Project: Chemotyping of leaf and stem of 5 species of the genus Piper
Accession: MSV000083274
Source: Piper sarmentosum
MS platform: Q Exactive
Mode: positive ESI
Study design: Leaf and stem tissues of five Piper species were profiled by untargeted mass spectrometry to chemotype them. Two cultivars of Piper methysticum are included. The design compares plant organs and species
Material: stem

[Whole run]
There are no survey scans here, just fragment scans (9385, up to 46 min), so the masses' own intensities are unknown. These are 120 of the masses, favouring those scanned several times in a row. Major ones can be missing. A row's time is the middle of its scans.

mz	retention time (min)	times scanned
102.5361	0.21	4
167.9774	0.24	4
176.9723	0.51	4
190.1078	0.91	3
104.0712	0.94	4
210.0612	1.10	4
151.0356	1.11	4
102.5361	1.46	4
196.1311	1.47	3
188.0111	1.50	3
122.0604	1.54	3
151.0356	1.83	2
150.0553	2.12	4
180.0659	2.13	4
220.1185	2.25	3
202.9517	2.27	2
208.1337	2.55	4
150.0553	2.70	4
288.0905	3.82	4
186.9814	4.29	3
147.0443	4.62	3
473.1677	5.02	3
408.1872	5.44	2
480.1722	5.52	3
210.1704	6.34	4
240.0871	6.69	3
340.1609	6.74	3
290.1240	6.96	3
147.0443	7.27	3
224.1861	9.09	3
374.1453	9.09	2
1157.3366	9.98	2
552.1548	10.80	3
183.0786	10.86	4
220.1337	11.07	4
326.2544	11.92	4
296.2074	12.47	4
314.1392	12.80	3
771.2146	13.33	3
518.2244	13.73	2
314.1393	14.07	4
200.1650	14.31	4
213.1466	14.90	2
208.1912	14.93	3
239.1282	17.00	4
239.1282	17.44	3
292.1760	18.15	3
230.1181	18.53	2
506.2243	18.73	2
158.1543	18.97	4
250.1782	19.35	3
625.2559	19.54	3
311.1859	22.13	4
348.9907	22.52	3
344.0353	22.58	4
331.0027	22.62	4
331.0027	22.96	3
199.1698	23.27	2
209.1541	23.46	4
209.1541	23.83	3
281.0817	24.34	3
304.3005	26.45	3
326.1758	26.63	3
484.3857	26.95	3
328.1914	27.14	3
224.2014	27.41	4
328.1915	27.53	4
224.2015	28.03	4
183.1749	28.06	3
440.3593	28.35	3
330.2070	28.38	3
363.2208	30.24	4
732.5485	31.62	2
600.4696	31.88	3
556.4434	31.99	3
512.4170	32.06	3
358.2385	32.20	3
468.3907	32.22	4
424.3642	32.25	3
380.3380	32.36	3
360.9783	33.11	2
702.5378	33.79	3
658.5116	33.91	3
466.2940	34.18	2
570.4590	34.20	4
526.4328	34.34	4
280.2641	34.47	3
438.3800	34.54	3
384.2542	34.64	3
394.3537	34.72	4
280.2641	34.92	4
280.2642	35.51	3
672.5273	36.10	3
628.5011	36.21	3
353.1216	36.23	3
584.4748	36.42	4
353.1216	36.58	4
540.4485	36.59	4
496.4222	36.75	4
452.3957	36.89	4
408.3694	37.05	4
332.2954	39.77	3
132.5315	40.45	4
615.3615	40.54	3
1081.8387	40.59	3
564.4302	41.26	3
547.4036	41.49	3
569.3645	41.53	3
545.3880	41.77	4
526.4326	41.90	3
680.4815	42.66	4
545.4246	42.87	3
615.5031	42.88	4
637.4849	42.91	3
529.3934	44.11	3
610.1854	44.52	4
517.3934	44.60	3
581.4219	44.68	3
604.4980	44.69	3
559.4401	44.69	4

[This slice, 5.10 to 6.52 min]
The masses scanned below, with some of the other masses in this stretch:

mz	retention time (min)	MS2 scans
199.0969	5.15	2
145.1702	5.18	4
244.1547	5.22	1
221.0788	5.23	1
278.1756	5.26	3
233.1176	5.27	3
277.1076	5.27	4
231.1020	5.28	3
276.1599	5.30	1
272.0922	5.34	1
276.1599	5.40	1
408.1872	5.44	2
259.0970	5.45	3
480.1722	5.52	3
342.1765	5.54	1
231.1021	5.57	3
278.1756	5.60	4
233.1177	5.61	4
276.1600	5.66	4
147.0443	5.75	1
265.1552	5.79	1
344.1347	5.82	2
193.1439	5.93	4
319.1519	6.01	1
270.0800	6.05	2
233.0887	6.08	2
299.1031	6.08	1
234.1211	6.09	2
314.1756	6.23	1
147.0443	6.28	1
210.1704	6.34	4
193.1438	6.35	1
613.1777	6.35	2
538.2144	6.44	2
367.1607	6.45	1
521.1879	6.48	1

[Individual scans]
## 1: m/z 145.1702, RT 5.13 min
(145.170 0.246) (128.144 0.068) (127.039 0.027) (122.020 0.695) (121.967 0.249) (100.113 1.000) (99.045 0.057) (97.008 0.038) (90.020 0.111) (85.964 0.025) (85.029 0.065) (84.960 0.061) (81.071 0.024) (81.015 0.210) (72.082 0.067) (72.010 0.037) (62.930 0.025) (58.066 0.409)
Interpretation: Ion C8H21N2+, likely [M+H]+ of C8H20N2; structure open. Confidence 0.86.
Peak assignments:
m/z 58.066 C3H8N+
m/z 72.082 C4H10N+
m/z 100.113 C6H14N+
m/z 128.144 C8H18N+
m/z 145.170 C8H21N2+ (precursor)

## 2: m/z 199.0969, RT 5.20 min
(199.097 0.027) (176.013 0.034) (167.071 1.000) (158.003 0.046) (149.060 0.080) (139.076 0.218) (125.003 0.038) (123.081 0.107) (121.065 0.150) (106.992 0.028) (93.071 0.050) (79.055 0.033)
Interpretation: Ion C10H15O4+, likely [M+H]+ of C10H14O4; structure open. Confidence 0.84.
Peak assignments:
m/z 93.071 C7H9+
m/z 121.065 C8H9O+
m/z 123.081 C8H11O+
m/z 139.076 C8H11O2+
m/z 149.060 C9H9O2+
m/z 167.071 C9H11O3+
m/z 199.097 C10H15O4+ (precursor)

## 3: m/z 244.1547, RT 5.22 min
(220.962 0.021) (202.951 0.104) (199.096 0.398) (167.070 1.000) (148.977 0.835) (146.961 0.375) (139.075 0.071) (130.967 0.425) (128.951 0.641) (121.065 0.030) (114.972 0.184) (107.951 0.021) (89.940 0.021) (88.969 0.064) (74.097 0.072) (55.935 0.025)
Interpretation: Tentative composition C12H22NO4+. Some main peaks are unassigned, so the spectrum may be mixed.

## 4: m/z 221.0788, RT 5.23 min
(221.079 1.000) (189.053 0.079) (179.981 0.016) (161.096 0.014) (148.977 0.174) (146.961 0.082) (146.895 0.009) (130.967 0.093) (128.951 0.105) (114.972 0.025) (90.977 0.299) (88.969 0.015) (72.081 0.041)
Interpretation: Elutes with scan 2, and together they fit one molecule, C10H14O4, as [M+H]+ there and [M+Na]+ here. That would make the ion C10H14NaO4+.

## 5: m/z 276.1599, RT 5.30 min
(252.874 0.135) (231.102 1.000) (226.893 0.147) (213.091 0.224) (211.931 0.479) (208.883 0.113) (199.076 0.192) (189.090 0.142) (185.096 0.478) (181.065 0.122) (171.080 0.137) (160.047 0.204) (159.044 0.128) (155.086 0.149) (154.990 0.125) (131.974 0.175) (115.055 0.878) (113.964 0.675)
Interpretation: Ion formula C16H22NO3+; adduct and structure open. Confidence 0.99.
Peak assignments:
m/z 115.055 C9H7+
m/z 155.086 C12H11+
m/z 159.044 C10H7O2+
m/z 171.080 C12H11O+
m/z 181.065 C13H9O+
m/z 185.096 C13H13O+
m/z 189.090 C12H13O2+
m/z 199.076 C13H11O2+
m/z 213.091 C14H13O2+
m/z 231.102 C14H15O3+

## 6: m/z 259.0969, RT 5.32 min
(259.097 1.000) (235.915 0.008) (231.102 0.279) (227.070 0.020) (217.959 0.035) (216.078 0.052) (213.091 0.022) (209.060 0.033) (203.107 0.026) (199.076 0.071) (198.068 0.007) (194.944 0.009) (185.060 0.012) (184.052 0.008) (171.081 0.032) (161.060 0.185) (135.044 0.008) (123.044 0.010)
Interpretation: [M+H]+, C15H14O4, COc1ccc(C=Cc2cc(OC)cc(=O)o2)cc1, Yangonin [level 2].
Peak assignments:
m/z 123.044 C7H7O2+
m/z 135.044 C8H7O2+
m/z 161.060 C10H9O2+
m/z 171.081 C12H11O+
m/z 185.060 C12H9O2+
m/z 199.076 C13H11O2+
m/z 203.107 C13H15O2+
m/z 209.060 C14H9O2+
m/z 213.091 C14H13O2+
m/z 216.078 C13H12O3+•
m/z 227.070 C14H11O3+
m/z 231.102 C14H15O3+
m/z 259.097 C15H15O4+ (precursor)

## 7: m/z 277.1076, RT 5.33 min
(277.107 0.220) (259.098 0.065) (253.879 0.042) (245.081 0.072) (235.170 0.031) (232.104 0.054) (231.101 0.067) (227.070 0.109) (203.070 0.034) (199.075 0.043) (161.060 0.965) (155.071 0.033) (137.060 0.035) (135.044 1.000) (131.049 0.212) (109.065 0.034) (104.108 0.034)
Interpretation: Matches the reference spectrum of 7,8-dihydromethysticin. Formula C15H16O5, ion [M+H]+, structure C1(=O)C=C(OC)CC(CCc2ccc3c(c2)OCO3)O1.
Peak assignments:
m/z 109.065 C7H9O+
m/z 131.049 C9H7O+
m/z 135.044 C8H7O2+ methylenedioxybenzyl or methoxybenzoyl
m/z 137.060 C8H9O2+ (*Cc1ccc2c(c1)OCO2)
m/z 155.071 C8H11O3+ (*CCC1CC(OC)=CC(=O)O1)
m/z 161.060 C10H9O2+
m/z 199.075 C13H11O2+
m/z 203.070 C12H11O3+
m/z 227.070 C14H11O3+
m/z 231.101 C14H15O3+
m/z 245.081 C14H13O4+
m/z 259.098 C15H15O4+
m/z 277.107 C15H17O5+ (precursor)

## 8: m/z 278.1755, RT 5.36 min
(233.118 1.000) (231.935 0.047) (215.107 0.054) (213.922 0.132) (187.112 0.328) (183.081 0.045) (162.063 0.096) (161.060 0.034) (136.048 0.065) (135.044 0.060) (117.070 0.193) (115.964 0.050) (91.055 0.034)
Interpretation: Ion formula C16H24NO3+; adduct and structure open. Confidence 0.99.
Peak assignments:
m/z 117.070 C9H9+
m/z 135.044 C8H7O2+
m/z 183.081 C13H11O+
m/z 187.112 C13H15O+
m/z 215.107 C14H15O2+
m/z 233.118 C14H17O3+

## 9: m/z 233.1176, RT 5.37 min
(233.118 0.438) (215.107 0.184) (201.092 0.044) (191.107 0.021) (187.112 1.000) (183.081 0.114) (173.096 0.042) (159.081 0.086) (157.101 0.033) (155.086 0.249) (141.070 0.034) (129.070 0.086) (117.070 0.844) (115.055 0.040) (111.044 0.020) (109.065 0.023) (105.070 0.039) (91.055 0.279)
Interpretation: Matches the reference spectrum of Dihydrokavain. Formula C14H16O3, ion [M+H]+, structure COC1=CC(=O)OC(CCc2ccccc2)C1. Isomers are not excluded.
Peak assignments:
m/z 91.055 C7H7+ benzyl/tropylium
m/z 105.070 C8H9+ (*CCc1ccccc1)
m/z 109.065 C7H9O+
m/z 111.044 C6H7O2+
m/z 115.055 C9H7+
m/z 117.070 C9H9+
m/z 129.070 C10H9+
m/z 141.070 C11H9+
m/z 155.086 C12H11+
m/z 157.101 C12H13+
m/z 159.081 C11H11O+
m/z 173.096 C12H13O+
m/z 183.081 C13H11O+
m/z 187.112 C13H15O+
m/z 191.107 C12H15O2+
m/z 201.092 C13H13O2+
m/z 215.107 C14H15O2+
m/z 233.118 C14H17O3+ (precursor)

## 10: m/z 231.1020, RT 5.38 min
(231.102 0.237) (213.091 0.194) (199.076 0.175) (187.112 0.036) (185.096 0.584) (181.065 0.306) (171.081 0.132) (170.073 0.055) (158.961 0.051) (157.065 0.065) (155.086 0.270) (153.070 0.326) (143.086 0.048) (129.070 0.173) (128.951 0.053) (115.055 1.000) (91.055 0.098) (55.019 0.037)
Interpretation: Neutral formula C14H14O3 ([M+H]+); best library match Kawain, SMILES COC1=CC(=O)OC(C=Cc2ccccc2)C1.
Peak assignments:
m/z 55.019 C3H3O+
m/z 91.055 C7H7+ benzyl/tropylium
m/z 115.055 C9H7+
m/z 129.070 C10H9+
m/z 143.086 C11H11+
m/z 153.070 C12H9+
m/z 155.086 C12H11+
m/z 157.065 C11H9O+
m/z 171.081 C12H11O+
m/z 181.065 C13H9O+
m/z 185.096 C13H13O+
m/z 187.112 C13H15O+
m/z 199.076 C13H11O2+
m/z 213.091 C14H13O2+
m/z 231.102 C14H15O3+ (precursor)

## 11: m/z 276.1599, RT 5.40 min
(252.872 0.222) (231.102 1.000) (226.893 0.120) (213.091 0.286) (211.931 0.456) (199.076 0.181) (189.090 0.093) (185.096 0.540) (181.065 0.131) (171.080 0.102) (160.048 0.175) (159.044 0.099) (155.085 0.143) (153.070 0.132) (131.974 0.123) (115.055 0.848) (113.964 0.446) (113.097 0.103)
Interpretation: Ion formula C16H22NO3+; adduct and structure open. Confidence 0.99.
Peak assignments:
m/z 113.097 C7H13O+
m/z 115.055 C9H7+
m/z 155.085 C12H11+
m/z 159.044 C10H7O2+
m/z 171.080 C12H11O+
m/z 181.065 C13H9O+
m/z 185.096 C13H13O+
m/z 189.090 C12H13O2+
m/z 199.076 C13H11O2+
m/z 213.091 C14H13O2+
m/z 231.102 C14H15O3+

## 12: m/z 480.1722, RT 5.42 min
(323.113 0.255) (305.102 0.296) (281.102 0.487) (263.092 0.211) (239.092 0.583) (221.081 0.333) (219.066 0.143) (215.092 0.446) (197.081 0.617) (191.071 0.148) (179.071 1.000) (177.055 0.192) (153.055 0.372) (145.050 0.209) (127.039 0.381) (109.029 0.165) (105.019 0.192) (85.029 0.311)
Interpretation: Ion C19H30NO13+, likely [M+NH4]+ of C19H26O13; structure open. Confidence 0.98.
Peak assignments:
m/z 85.029 C4H5O2+
m/z 105.019 C3H5O4+
m/z 109.029 C6H5O2+
m/z 127.039 C6H7O3+
m/z 145.050 C6H9O4+
m/z 153.055 C8H9O3+
m/z 177.055 C10H9O3+
m/z 179.071 C10H11O3+
m/z 191.071 C11H11O3+
m/z 197.081 C10H13O4+
m/z 215.092 C10H15O5+
m/z 219.066 C12H11O4+
m/z 221.081 C12H13O4+
m/z 239.092 C12H15O5+
m/z 263.092 C14H15O5+
m/z 281.102 C14H17O6+
m/z 305.102 C16H17O6+
m/z 323.113 C16H19O7+

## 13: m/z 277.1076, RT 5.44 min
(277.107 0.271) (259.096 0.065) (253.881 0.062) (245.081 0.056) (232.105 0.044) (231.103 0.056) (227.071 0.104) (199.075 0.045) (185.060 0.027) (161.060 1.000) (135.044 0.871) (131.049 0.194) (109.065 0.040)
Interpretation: Neutral formula C15H16O5 ([M+H]+); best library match 7,8-dihydromethysticin, SMILES COC1=CC(=O)OC(CCc2ccc3c(c2)OCO3)C1.
Peak assignments:
m/z 109.065 C7H9O+
m/z 131.049 C9H7O+
m/z 135.044 C8H7O2+ methylenedioxybenzyl or methoxybenzoyl
m/z 161.060 C10H9O2+
m/z 185.060 C12H9O2+
m/z 199.075 C13H11O2+
m/z 227.071 C14H11O3+
m/z 231.103 C14H15O3+
m/z 245.081 C14H13O4+
m/z 277.107 C15H17O5+ (precursor)

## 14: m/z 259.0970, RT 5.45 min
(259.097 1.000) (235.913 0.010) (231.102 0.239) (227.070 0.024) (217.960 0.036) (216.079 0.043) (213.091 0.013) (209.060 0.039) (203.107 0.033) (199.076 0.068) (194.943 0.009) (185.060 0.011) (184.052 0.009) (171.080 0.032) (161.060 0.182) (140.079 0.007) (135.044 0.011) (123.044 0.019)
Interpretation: C15H14O4, seen as [M+H]+. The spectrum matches Yangonin, c1c(OC)cc(=O)oc1C=Cc1ccc(OC)cc1 (MSI level 2).
Peak assignments:
m/z 123.044 C7H7O2+
m/z 135.044 C8H7O2+
m/z 161.060 C10H9O2+
m/z 171.080 C12H11O+
m/z 185.060 C12H9O2+
m/z 199.076 C13H11O2+
m/z 203.107 C13H15O2+
m/z 209.060 C14H9O2+
m/z 213.091 C14H13O2+
m/z 216.079 C13H12O3+•
m/z 227.070 C14H11O3+
m/z 231.102 C14H15O3+
m/z 259.097 C15H15O4+ (precursor)

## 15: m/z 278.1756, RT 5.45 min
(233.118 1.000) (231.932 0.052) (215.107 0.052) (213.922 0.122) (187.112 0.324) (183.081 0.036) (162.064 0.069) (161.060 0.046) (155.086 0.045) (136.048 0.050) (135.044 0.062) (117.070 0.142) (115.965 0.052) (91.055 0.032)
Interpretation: Ion formula C16H24NO3+; adduct and structure open. Confidence 0.99.
Peak assignments:
m/z 117.070 C9H9+
m/z 135.044 C8H7O2+
m/z 161.060 C10H9O2+
m/z 187.112 C13H15O+
m/z 215.107 C14H15O2+
m/z 233.118 C14H17O3+

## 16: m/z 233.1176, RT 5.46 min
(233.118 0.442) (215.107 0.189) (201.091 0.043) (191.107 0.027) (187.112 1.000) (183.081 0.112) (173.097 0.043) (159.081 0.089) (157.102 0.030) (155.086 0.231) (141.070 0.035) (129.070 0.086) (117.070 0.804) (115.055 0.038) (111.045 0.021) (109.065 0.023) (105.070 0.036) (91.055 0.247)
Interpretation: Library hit: Dihydrokavain; C14H16O3; [M+H]+; COC1=CC(=O)OC(CCc2ccccc2)C1.
Peak assignments:
m/z 91.055 C7H7+ benzyl/tropylium
m/z 105.070 C8H9+ (*CCc1ccccc1)
m/z 109.065 C7H9O+
m/z 111.045 C6H7O2+
m/z 115.055 C9H7+
m/z 117.070 C9H9+
m/z 129.070 C10H9+
m/z 141.070 C11H9+
m/z 155.086 C12H11+
m/z 157.102 C12H13+
m/z 159.081 C11H11O+
m/z 173.097 C12H13O+
m/z 183.081 C13H11O+
m/z 187.112 C13H15O+
m/z 191.107 C12H15O2+
m/z 201.091 C13H13O2+
m/z 215.107 C14H15O2+
m/z 233.118 C14H17O3+ (precursor)

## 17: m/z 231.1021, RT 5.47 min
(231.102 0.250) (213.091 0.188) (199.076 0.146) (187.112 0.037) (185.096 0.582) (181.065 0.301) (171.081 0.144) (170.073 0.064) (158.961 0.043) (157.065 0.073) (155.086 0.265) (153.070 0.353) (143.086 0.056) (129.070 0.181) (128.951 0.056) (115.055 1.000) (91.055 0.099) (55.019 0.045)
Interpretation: [M+H]+ of Kawain (C14H14O3); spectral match. c1ccc(C=CC2CC(OC)=CC(=O)O2)cc1.
Peak assignments:
m/z 55.019 C3H3O+
m/z 91.055 C7H7+ benzyl/tropylium
m/z 115.055 C9H7+
m/z 129.070 C10H9+
m/z 143.086 C11H11+
m/z 153.070 C12H9+
m/z 155.086 C12H11+
m/z 157.065 C11H9O+
m/z 171.081 C12H11O+
m/z 181.065 C13H9O+
m/z 185.096 C13H13O+
m/z 187.112 C13H15O+
m/z 199.076 C13H11O2+
m/z 213.091 C14H13O2+
m/z 231.102 C14H15O3+ (precursor)

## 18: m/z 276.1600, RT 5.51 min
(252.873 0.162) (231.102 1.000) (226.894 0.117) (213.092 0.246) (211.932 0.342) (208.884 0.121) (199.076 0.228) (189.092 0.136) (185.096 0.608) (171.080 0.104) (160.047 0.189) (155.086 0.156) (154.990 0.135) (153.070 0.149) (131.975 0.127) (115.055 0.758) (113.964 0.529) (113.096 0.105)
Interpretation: Ion formula C16H22NO3+; adduct and structure open. Confidence 0.99.
Peak assignments:
m/z 113.096 C7H13O+
m/z 115.055 C9H7+
m/z 155.086 C12H11+
m/z 171.080 C12H11O+
m/z 185.096 C13H13O+
m/z 189.092 C12H13O2+
m/z 199.076 C13H11O2+
m/z 213.092 C14H13O2+
m/z 231.102 C14H15O3+

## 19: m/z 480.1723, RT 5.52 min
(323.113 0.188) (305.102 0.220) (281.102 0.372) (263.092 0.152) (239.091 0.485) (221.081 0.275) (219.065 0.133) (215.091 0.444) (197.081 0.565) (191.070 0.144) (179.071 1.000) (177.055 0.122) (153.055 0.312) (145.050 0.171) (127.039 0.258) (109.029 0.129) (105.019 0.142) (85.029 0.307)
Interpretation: Ion C19H30NO13+, likely [M+NH4]+ of C19H26O13; structure open. Confidence 0.98.
Peak assignments:
m/z 85.029 C4H5O2+
m/z 105.019 C3H5O4+
m/z 109.029 C6H5O2+
m/z 127.039 C6H7O3+
m/z 145.050 C6H9O4+
m/z 153.055 C8H9O3+
m/z 177.055 C10H9O3+
m/z 179.071 C10H11O3+
m/z 191.070 C11H11O3+
m/z 197.081 C10H13O4+
m/z 215.091 C10H15O5+
m/z 219.065 C12H11O4+
m/z 221.081 C12H13O4+
m/z 239.091 C12H15O5+
m/z 263.092 C14H15O5+
m/z 281.102 C14H17O6+
m/z 305.102 C16H17O6+
m/z 323.113 C16H19O7+

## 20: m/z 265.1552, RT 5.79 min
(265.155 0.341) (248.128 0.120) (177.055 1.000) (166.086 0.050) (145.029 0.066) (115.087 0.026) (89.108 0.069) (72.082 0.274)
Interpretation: Putatively Feruloylputrescine (C14H20N2O3, [M+H]+): COc1cc(C=CC(=O)NCCCCN)ccc1O.
Peak assignments:
m/z 72.082 C4H10N+ (*CCCCN)
m/z 89.108 C4H13N2+ (*NCCCCN)
m/z 115.087 C5H11N2O+ (*C(=O)NCCCCN)
m/z 145.029 C9H5O2+
m/z 177.055 C10H9O3+ feruloyl acylium
m/z 248.128 C14H18NO3+
m/z 265.155 C14H21N2O3+ (precursor)

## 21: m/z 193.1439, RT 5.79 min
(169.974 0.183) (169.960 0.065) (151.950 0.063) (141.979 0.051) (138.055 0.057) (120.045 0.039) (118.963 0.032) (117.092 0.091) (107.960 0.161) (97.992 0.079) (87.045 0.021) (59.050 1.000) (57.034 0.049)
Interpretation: Ion C9H21O4+, likely [M+H]+ of C9H20O4; structure open. Confidence 0.93. Class: Organooxygen compounds.
Candidates for C9H20O4 [M+H]+, with the chance of each:
2-[2-(2-hydroxypropoxy)propoxy]propan-1-ol, CC(O)COC(C)COC(C)CO: 18%
3-[3-(3-hydroxypropoxy)propoxy]propan-1-ol, OCCCOCCCOCCCO: 5%
1-[2-(2-hydroxypropoxy)propoxy]propan-2-ol, CC(O)COCC(C)OCC(C)O: 3%
none of these: 74%
Peak assignments:
m/z 57.034 C3H5O+
m/z 59.050 C3H7O+
m/z 117.092 C6H13O2+

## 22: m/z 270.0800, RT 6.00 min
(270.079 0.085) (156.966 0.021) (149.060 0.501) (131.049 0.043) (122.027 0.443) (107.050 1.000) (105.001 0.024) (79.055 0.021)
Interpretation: Ion C12H16NO4S+, likely [M+H]+ of C12H15NO4S; structure open. Confidence 1.00.
Candidates for C12H15NO4S [M+H]+, with the chance of each:
NC(CSC(CC(=O)O)c1ccccc1)C(=O)O (in silico): 21%
none of these: 79%
Peak assignments:
m/z 107.050 C7H7O+
m/z 122.027 C3H8NO2S+
m/z 131.049 C9H7O+
m/z 149.060 C9H9O2+
m/z 270.079 C12H16NO4S+ (precursor)

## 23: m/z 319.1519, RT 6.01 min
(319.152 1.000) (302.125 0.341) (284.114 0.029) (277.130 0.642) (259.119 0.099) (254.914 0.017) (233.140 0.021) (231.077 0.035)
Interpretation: Tentative composition C14H19N6O3+. Confidence 0.77.
Peak assignments:
m/z 231.077 C12H11N2O3+
m/z 259.119 C13H15N4O2+
m/z 277.130 C13H17N4O3+
m/z 284.114 C14H14N5O2+
m/z 302.125 C14H16N5O3+
m/z 319.152 C14H19N6O3+ (precursor)

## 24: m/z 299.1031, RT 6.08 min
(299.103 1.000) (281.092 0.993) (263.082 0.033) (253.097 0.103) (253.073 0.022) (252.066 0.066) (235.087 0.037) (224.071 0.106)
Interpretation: Ion C16H15N2O4+, likely [M+H]+ of C16H14N2O4; structure open. Confidence 0.99.
Peak assignments:
m/z 224.071 C14H10NO2+
m/z 252.066 C15H10NO3+
m/z 253.097 C15H13N2O2+
m/z 281.092 C16H13N2O3+
m/z 299.103 C16H15N2O4+ (precursor)

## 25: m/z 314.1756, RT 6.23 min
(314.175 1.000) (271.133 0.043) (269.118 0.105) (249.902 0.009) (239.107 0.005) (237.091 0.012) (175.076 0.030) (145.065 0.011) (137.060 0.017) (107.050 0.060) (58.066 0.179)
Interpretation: [M]+ of Lotusine (C19H24NO3); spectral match. COc1cc2c(cc1O)CC[N+](C)(C)C2Cc1ccc(O)cc1 Ambiguous: Magnocurarine (COc1cc2c(cc1O)C(Cc1ccc(O)cc1)[N+](C)(C)CC2) fits too.
Peak assignments:
m/z 58.066 C3H8N+
m/z 107.050 C7H7O+
m/z 137.060 C8H9O2+
m/z 145.065 C10H9O+
m/z 175.076 C11H11O2+
m/z 237.091 C16H13O2+
m/z 269.118 C17H17O3+
m/z 271.133 C17H19O3+
m/z 314.175 C19H24NO3+ (precursor)

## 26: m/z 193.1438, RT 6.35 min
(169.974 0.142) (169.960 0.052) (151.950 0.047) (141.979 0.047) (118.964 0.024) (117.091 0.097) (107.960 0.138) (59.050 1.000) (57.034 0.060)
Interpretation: Ion C9H21O4+, likely [M+H]+ of C9H20O4; structure open. Confidence 0.94. Class: Organooxygen compounds.
Candidates for C9H20O4 [M+H]+, with the chance of each:
2-[2-(2-hydroxypropoxy)propoxy]propan-1-ol, CC(O)COC(C)COC(C)CO: 19%
3-[3-(3-hydroxypropoxy)propoxy]propan-1-ol, OCCCOCCCOCCCO: 5%
1-[2-(2-hydroxypropoxy)propoxy]propan-2-ol, CC(O)COCC(C)OCC(C)O: 3%
none of these: 73%
Peak assignments:
m/z 57.034 C3H5O+
m/z 59.050 C3H7O+
m/z 117.091 C6H13O2+

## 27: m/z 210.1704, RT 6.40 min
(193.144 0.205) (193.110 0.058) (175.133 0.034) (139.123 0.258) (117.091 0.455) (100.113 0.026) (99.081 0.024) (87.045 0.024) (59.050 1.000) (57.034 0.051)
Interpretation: Ion C9H24NO4+, likely [M+NH4]+ of C9H20O4; structure open. Confidence 0.95.
Candidates for C9H20O4 [M+NH4]+, with the chance of each:
1-[2-(2-hydroxypropoxy)propoxy]propan-2-ol, CC(O)COCC(C)OCC(C)O: 14%
3-[3-(3-hydroxypropoxy)propoxy]propan-1-ol, OCCCOCCCOCCCO: 12%
2-[2-(2-hydroxypropoxy)propoxy]propan-1-ol, CC(O)COC(C)COC(C)CO: 7%
none of these: 67%
Peak assignments:
m/z 57.034 C3H5O+
m/z 59.050 C3H7O+
m/z 117.091 C6H13O2+
m/z 193.144 C9H21O4+

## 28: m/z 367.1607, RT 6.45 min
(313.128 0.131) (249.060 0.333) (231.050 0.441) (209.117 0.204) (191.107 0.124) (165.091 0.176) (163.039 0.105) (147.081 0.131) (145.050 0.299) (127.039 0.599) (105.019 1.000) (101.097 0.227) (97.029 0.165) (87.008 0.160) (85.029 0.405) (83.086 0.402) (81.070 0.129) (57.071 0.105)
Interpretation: Ion C15H27O10+, likely [M+H]+ of C15H26O10; structure open. Confidence 0.92.
Peak assignments:
m/z 57.071 C4H9+
m/z 81.070 C6H9+
m/z 83.086 C6H11+
m/z 85.029 C4H5O2+
m/z 87.008 C3H3O3+
m/z 97.029 C5H5O2+
m/z 101.097 C6H13O+
m/z 105.019 C3H5O4+
m/z 127.039 C6H7O3+
m/z 145.050 C6H9O4+
m/z 147.081 C10H11O+
m/z 163.039 C9H7O3+
m/z 165.091 C10H13O2+
m/z 191.107 C12H15O2+
m/z 209.117 C12H17O3+
m/z 249.060 C9H13O8+

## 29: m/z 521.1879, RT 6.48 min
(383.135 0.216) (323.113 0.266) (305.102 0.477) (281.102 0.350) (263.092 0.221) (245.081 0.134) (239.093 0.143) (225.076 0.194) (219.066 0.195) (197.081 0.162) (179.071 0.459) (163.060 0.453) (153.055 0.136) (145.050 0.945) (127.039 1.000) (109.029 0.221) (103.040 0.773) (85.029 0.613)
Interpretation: Ion C22H33O14+, likely [M+H]+ of C22H32O14; structure open. Confidence 0.98.
Peak assignments:
m/z 85.029 C4H5O2+
m/z 103.040 C4H7O3+
m/z 109.029 C6H5O2+
m/z 127.039 C6H7O3+
m/z 145.050 C6H9O4+
m/z 153.055 C8H9O3+
m/z 163.060 C6H11O5+
m/z 179.071 C10H11O3+
m/z 197.081 C10H13O4+
m/z 219.066 C12H11O4+
m/z 225.076 C11H13O5+
m/z 239.093 C12H15O5+
m/z 245.081 C14H13O4+
m/z 263.092 C14H15O5+
m/z 281.102 C14H17O6+
m/z 323.113 C16H19O7+
m/z 383.135 C18H23O9+

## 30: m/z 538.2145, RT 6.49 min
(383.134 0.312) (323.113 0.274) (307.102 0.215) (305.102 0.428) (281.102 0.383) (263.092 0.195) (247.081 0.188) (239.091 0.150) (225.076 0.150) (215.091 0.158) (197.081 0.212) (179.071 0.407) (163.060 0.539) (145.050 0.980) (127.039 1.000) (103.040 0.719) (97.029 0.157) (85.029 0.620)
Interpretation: Comes out with scan 29, and the two masses fit one molecule, C22H32O14, as [M+H]+ there and [M+NH4]+ here. That would make the ion C22H36NO14+.
Peak assignments:
m/z 85.029 C4H5O2+
m/z 97.029 C5H5O2+
m/z 103.040 C4H7O3+
m/z 127.039 C6H7O3+
m/z 145.050 C6H9O4+
m/z 163.060 C6H11O5+
m/z 179.071 C10H11O3+
m/z 197.081 C10H13O4+
m/z 215.091 C10H15O5+
m/z 225.076 C11H13O5+
m/z 239.091 C12H15O5+
m/z 247.081 C10H15O7+
m/z 263.092 C14H15O5+
m/z 281.102 C14H17O6+
m/z 307.102 C12H19O9+

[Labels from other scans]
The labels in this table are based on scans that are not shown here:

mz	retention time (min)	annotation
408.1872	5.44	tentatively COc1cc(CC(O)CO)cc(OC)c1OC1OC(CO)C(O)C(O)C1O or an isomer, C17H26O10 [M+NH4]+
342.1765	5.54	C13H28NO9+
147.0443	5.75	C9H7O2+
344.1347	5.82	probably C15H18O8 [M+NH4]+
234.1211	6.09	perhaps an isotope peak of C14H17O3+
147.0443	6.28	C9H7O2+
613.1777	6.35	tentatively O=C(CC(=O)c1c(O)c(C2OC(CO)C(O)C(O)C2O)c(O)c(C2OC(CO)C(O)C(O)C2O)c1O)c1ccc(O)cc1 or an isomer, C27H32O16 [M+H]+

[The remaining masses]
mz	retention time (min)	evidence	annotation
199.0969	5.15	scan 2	probably C10H14O4 [M+H]+
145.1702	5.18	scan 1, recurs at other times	probably C8H20N2 [M+H]+ (perhaps background, or a peak's tail)
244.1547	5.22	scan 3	tentatively C12H22NO4+ (the spectrum may be mixed)
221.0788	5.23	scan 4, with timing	probably [M+Na]+ of the molecule that gives 199.0969 (C10H14O4)
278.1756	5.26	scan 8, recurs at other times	C16H24NO3+ (perhaps background, or a peak's tail)
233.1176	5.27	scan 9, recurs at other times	putatively Dihydrokavain, C14H16O3 [M+H]+ (perhaps background, or a peak's tail)
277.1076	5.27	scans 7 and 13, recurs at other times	putatively 7,8-dihydromethysticin, C15H16O5 [M+H]+ (perhaps background, or a peak's tail)
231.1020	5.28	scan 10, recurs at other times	putatively Kawain, C14H14O3 [M+H]+ (perhaps background, or a peak's tail)
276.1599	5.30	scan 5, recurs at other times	C16H22NO3+ (perhaps background, or a peak's tail)
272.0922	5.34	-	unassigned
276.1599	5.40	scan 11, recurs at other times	C16H22NO3+ (perhaps background, or a peak's tail)
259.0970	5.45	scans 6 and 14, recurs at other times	putatively Yangonin, C15H14O4 [M+H]+ (perhaps background, or a peak's tail)
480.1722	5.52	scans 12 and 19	probably C19H26O13 [M+NH4]+
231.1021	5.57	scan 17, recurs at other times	putatively Kawain, C14H14O3 [M+H]+ (perhaps background, or a peak's tail)
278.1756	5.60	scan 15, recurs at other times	C16H24NO3+ (perhaps background, or a peak's tail)
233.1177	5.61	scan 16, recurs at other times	putatively Dihydrokavain, C14H16O3 [M+H]+ (perhaps background, or a peak's tail)
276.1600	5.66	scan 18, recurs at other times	C16H22NO3+ (perhaps background, or a peak's tail)
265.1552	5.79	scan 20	putatively Feruloylputrescine, C14H20N2O3 [M+H]+
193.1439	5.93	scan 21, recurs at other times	probably C9H20O4 [M+H]+ (perhaps background, or a peak's tail)
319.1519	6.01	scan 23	tentatively C14H19N6O3+
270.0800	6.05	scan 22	probably C12H15NO4S [M+H]+
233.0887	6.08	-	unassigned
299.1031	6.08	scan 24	probably C16H14N2O4 [M+H]+
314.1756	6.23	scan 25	putatively Lotusine or an isomer, C19H24NO3 [M]+
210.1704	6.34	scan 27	probably C9H20O4 [M+NH4]+
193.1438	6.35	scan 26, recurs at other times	probably C9H20O4 [M+H]+ (perhaps background, or a peak's tail)
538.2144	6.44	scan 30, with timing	probably [M+NH4]+ of the molecule that gives 521.1879 (C22H32O14)
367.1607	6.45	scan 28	probably C15H26O10 [M+H]+
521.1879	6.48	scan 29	probably C22H32O14 [M+H]+

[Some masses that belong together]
- At 5.15 min, 2 masses probably come from one molecule, C10H14O4: 199.0969 [M+H]+ and 221.0788 [M+Na]+.
- At 6.48 min, 2 masses probably come from one molecule, C22H32O14: 521.1879 [M+H]+ and 538.2144 [M+NH4]+.